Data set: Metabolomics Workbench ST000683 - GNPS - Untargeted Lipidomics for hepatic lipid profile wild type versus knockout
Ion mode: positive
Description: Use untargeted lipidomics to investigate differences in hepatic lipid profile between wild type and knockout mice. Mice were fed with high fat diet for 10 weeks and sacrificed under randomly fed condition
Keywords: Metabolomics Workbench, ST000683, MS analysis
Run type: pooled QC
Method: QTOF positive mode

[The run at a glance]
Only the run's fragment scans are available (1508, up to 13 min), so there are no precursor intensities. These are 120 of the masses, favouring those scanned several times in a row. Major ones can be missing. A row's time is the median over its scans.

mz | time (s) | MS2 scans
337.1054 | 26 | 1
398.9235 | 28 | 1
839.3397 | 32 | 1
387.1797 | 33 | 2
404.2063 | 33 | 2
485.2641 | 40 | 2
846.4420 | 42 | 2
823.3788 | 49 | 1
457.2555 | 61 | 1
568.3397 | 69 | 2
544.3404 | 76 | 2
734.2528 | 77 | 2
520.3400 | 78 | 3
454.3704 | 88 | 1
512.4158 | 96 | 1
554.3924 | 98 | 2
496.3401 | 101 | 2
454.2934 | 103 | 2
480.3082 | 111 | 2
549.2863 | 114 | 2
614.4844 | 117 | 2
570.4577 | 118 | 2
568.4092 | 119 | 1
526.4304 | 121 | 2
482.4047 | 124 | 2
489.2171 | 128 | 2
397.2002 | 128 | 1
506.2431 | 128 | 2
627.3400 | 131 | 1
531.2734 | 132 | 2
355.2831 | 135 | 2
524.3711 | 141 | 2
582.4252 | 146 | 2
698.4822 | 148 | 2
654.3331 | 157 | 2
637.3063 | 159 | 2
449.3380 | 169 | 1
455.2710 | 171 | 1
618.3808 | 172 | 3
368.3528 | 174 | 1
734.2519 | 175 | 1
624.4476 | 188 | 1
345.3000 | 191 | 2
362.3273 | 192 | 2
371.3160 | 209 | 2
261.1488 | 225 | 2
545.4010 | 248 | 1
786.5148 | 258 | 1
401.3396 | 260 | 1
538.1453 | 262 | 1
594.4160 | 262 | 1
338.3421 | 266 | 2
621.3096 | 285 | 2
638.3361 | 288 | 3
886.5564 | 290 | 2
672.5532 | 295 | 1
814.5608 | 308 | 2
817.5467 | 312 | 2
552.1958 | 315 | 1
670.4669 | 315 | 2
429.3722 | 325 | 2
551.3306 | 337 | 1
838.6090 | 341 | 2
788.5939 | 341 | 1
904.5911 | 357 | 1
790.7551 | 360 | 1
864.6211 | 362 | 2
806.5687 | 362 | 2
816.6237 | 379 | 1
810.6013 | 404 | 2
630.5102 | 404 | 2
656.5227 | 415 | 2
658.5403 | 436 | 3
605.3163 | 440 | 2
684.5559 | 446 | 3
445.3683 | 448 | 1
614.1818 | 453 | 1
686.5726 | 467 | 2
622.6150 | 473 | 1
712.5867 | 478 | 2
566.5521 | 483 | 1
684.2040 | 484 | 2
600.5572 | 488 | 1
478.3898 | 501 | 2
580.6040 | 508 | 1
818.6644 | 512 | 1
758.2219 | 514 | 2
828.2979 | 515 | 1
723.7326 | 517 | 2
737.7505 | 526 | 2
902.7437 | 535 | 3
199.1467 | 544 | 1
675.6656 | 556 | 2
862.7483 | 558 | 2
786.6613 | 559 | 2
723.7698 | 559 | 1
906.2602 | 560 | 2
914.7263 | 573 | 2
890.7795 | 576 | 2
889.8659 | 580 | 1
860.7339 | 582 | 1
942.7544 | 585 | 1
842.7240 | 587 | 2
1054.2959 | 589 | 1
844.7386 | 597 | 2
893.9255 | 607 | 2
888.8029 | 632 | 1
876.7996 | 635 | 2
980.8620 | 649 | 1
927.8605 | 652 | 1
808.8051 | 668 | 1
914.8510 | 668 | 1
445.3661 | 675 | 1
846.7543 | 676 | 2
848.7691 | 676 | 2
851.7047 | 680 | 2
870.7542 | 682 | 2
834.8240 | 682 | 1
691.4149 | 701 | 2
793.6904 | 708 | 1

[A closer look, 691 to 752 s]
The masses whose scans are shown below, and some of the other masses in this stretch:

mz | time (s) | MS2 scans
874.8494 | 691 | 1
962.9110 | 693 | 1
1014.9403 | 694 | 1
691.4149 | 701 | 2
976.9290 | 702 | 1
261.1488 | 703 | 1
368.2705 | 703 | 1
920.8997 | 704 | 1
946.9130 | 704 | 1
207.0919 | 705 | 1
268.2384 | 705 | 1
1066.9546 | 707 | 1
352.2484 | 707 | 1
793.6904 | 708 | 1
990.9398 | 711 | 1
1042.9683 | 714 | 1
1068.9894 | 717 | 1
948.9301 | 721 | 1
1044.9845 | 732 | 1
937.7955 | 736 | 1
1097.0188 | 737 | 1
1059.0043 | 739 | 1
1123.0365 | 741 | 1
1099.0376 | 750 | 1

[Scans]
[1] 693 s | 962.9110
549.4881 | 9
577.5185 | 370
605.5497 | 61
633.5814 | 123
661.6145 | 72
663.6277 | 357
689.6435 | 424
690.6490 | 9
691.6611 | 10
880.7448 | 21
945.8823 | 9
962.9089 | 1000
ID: triacylglycerol; TG 58:1; C61H116O6; [M+NH4]+.
Peak formulas, by exact mass:
- 577.5185 C37H69O4+
- 605.5497 C39H73O4+
- 633.5814 C41H77O4+
- 661.6145 C43H81O4+
- 663.6277 C43H83O4+
- 689.6435 C45H85O4+
- 962.9089 C61H120NO6+ (precursor)

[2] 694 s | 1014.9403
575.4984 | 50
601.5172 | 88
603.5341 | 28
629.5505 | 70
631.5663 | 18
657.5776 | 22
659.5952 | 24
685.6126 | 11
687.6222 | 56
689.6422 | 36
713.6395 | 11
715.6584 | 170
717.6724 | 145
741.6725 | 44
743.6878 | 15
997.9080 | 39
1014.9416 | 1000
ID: Ion formula C65H124NO6+; adduct and structure open. (p = 0.99).
Peak formulas, by exact mass:
- 601.5172 C39H69O4+
- 603.5341 C39H71O4+
- 629.5505 C41H73O4+
- 631.5663 C41H75O4+
- 657.5776 C43H77O4+
- 659.5952 C43H79O4+
- 685.6126 C45H81O4+
- 689.6422 C45H85O4+
- 715.6584 C47H87O4+
- 717.6724 C47H89O4+
- 741.6725 C49H89O4+
- 743.6878 C49H91O4+
- 1014.9416 C65H124NO6+ (precursor)

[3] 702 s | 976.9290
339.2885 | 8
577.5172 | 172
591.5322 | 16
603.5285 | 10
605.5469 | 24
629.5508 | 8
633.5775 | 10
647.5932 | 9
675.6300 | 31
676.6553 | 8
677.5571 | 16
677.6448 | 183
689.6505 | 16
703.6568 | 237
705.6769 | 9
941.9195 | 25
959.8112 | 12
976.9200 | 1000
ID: Lipid: TG 59:1 (C62H118O6, [M+NH4]+).
Peak formulas, by exact mass:
- 577.5172 C37H69O4+
- 591.5322 C38H71O4+
- 605.5469 C39H73O4+
- 675.6300 C44H83O4+
- 677.6448 C44H85O4+
- 703.6568 C46H87O4+
- 941.9195 C62H119NO4+•
- 976.9200 C62H122NO6+ (precursor)

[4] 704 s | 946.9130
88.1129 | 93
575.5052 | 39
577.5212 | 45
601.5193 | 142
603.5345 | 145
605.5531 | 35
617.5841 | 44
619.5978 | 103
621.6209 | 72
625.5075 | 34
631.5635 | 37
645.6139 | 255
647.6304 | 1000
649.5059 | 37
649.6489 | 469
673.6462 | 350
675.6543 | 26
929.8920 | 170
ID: Ion formula probably C61H120NO5+.
Peak formulas, by exact mass:
- 577.5212 C37H69O4+
- 617.5841 C41H77O3+
- 621.6209 C41H81O3+
- 645.6139 C43H81O3+
- 647.6304 C43H83O3+
- 649.6489 C43H85O3+
- 673.6462 C45H85O3+
- 929.8920 C61H117O5+ (loss of NH3)

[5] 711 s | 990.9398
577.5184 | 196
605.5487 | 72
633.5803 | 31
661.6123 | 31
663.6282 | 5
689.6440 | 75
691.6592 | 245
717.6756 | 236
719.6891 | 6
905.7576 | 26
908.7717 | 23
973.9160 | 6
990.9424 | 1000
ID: [M+NH4]+ of TG 60:1, C63H120O6 (rule-based lipid annotation).
Peak formulas, by exact mass:
- 577.5184 C37H69O4+
- 605.5487 C39H73O4+
- 633.5803 C41H77O4+
- 661.6123 C43H81O4+
- 689.6440 C45H85O4+
- 691.6592 C45H87O4+
- 717.6756 C47H89O4+
- 990.9424 C63H124NO6+ (precursor)

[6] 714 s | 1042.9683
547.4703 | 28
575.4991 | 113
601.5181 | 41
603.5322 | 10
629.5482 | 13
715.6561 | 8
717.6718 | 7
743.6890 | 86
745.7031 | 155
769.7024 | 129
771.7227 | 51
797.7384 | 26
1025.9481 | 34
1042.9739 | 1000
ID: Ion formula probably C67H128NO6+.
Peak formulas, by exact mass:
- 601.5181 C39H69O4+
- 603.5322 C39H71O4+
- 629.5482 C41H73O4+
- 715.6561 C47H87O4+
- 717.6718 C47H89O4+
- 743.6890 C49H91O4+
- 745.7031 C49H93O4+
- 769.7024 C51H93O4+
- 771.7227 C51H95O4+
- 797.7384 C53H97O4+
- 1025.9481 C67H125O6+ (loss of NH3)
- 1042.9739 C67H128NO6+ (precursor)

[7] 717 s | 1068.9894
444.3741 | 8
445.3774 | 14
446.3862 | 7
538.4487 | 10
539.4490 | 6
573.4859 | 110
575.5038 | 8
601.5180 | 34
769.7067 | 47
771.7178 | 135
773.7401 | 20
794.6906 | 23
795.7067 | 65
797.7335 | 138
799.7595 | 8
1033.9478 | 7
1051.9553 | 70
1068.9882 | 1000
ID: Ion formula C69H130NO6+; adduct and structure open. (p = 0.92). Class: Glycerolipids.
Peak formulas, by exact mass:
- 446.3862 C25H52NO5+
- 601.5180 C39H69O4+
- 769.7067 C51H93O4+
- 771.7178 C51H95O4+
- 773.7401 C51H97O4+
- 795.7067 C52H93NO4+•
- 797.7335 C53H97O4+
- 799.7595 C53H99O4+
- 1033.9478 C69H125O5+ (loss of H2O + NH3)
- 1068.9882 C69H130NO6+ (precursor)

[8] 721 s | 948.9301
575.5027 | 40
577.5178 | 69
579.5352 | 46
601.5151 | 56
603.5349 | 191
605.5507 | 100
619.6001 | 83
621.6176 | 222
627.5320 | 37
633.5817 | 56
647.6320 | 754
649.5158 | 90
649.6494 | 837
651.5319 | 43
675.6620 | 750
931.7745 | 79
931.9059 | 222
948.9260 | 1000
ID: Ion formula probably C61H122NO5+.
Peak formulas, by exact mass:
- 579.5352 C37H71O4+
- 619.6001 C41H79O3+
- 621.6176 C41H81O3+
- 647.6320 C43H83O3+
- 649.6494 C43H85O3+
- 675.6620 C45H87O3+
- 931.9059 C61H119O5+ (loss of NH3)
- 948.9260 C61H122NO5+ (precursor)

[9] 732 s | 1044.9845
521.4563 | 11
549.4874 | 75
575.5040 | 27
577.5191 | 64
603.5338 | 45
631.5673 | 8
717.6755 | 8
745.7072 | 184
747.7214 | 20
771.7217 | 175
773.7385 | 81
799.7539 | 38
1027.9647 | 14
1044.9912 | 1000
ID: Ion formula probably C67H130NO6+.
Peak formulas, by exact mass:
- 575.5040 C37H67O4+
- 577.5191 C37H69O4+
- 603.5338 C39H71O4+
- 631.5673 C41H75O4+
- 717.6755 C47H89O4+
- 745.7072 C49H93O4+
- 747.7214 C49H95O4+
- 771.7217 C51H95O4+
- 773.7385 C51H97O4+
- 799.7539 C53H99O4+
- 1027.9647 C67H127O6+ (loss of NH3)
- 1044.9912 C67H130NO6+ (precursor)

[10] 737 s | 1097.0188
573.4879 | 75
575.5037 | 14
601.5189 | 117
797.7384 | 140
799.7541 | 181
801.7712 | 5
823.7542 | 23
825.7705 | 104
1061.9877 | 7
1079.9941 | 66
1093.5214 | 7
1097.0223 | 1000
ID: C71H134NO6+; most likely C71H130O6 as [M+NH4]+. No structure assigned. (p = 0.97).
Peak formulas, by exact mass:
- 797.7384 C53H97O4+
- 799.7541 C53H99O4+
- 823.7542 C55H99O4+
- 825.7705 C55H101O4+
- 1079.9941 C71H131O6+ (loss of NH3)
- 1097.0223 C71H134NO6+ (precursor)

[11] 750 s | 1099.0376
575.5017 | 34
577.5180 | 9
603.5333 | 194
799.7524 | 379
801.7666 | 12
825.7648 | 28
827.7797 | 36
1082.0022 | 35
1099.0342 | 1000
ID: C71H136NO6+; most likely C71H132O6 as [M+NH4]+. No structure assigned. (p = 0.99). Class: Glycerolipids.
Peak formulas, by exact mass:
- 799.7524 C53H99O4+
- 825.7648 C55H101O4+
- 1099.0342 C71H136NO6+ (precursor)

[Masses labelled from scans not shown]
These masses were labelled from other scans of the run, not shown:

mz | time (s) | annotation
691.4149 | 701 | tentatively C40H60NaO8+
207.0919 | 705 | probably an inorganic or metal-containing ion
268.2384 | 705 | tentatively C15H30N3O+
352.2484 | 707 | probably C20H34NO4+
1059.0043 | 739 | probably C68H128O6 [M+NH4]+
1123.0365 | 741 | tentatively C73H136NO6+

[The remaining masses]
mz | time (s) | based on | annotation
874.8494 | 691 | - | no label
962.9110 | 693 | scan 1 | TG 58:1, C61H116O6 [M+NH4]+
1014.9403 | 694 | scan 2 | C65H124NO6+
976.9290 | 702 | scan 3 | TG 59:1, C62H118O6 [M+NH4]+
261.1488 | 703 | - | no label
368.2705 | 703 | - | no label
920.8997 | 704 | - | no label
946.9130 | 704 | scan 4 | tentatively C61H120NO5+
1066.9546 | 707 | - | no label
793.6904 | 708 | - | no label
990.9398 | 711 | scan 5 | TG 60:1, C63H120O6 [M+NH4]+
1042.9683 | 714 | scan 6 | tentatively C67H128NO6+
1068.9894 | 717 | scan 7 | C69H130NO6+
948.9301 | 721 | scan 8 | tentatively C61H122NO5+
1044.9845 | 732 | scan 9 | tentatively C67H130NO6+
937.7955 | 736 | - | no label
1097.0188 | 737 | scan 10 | probably C71H130O6 [M+NH4]+
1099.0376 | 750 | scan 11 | probably C71H132O6 [M+NH4]+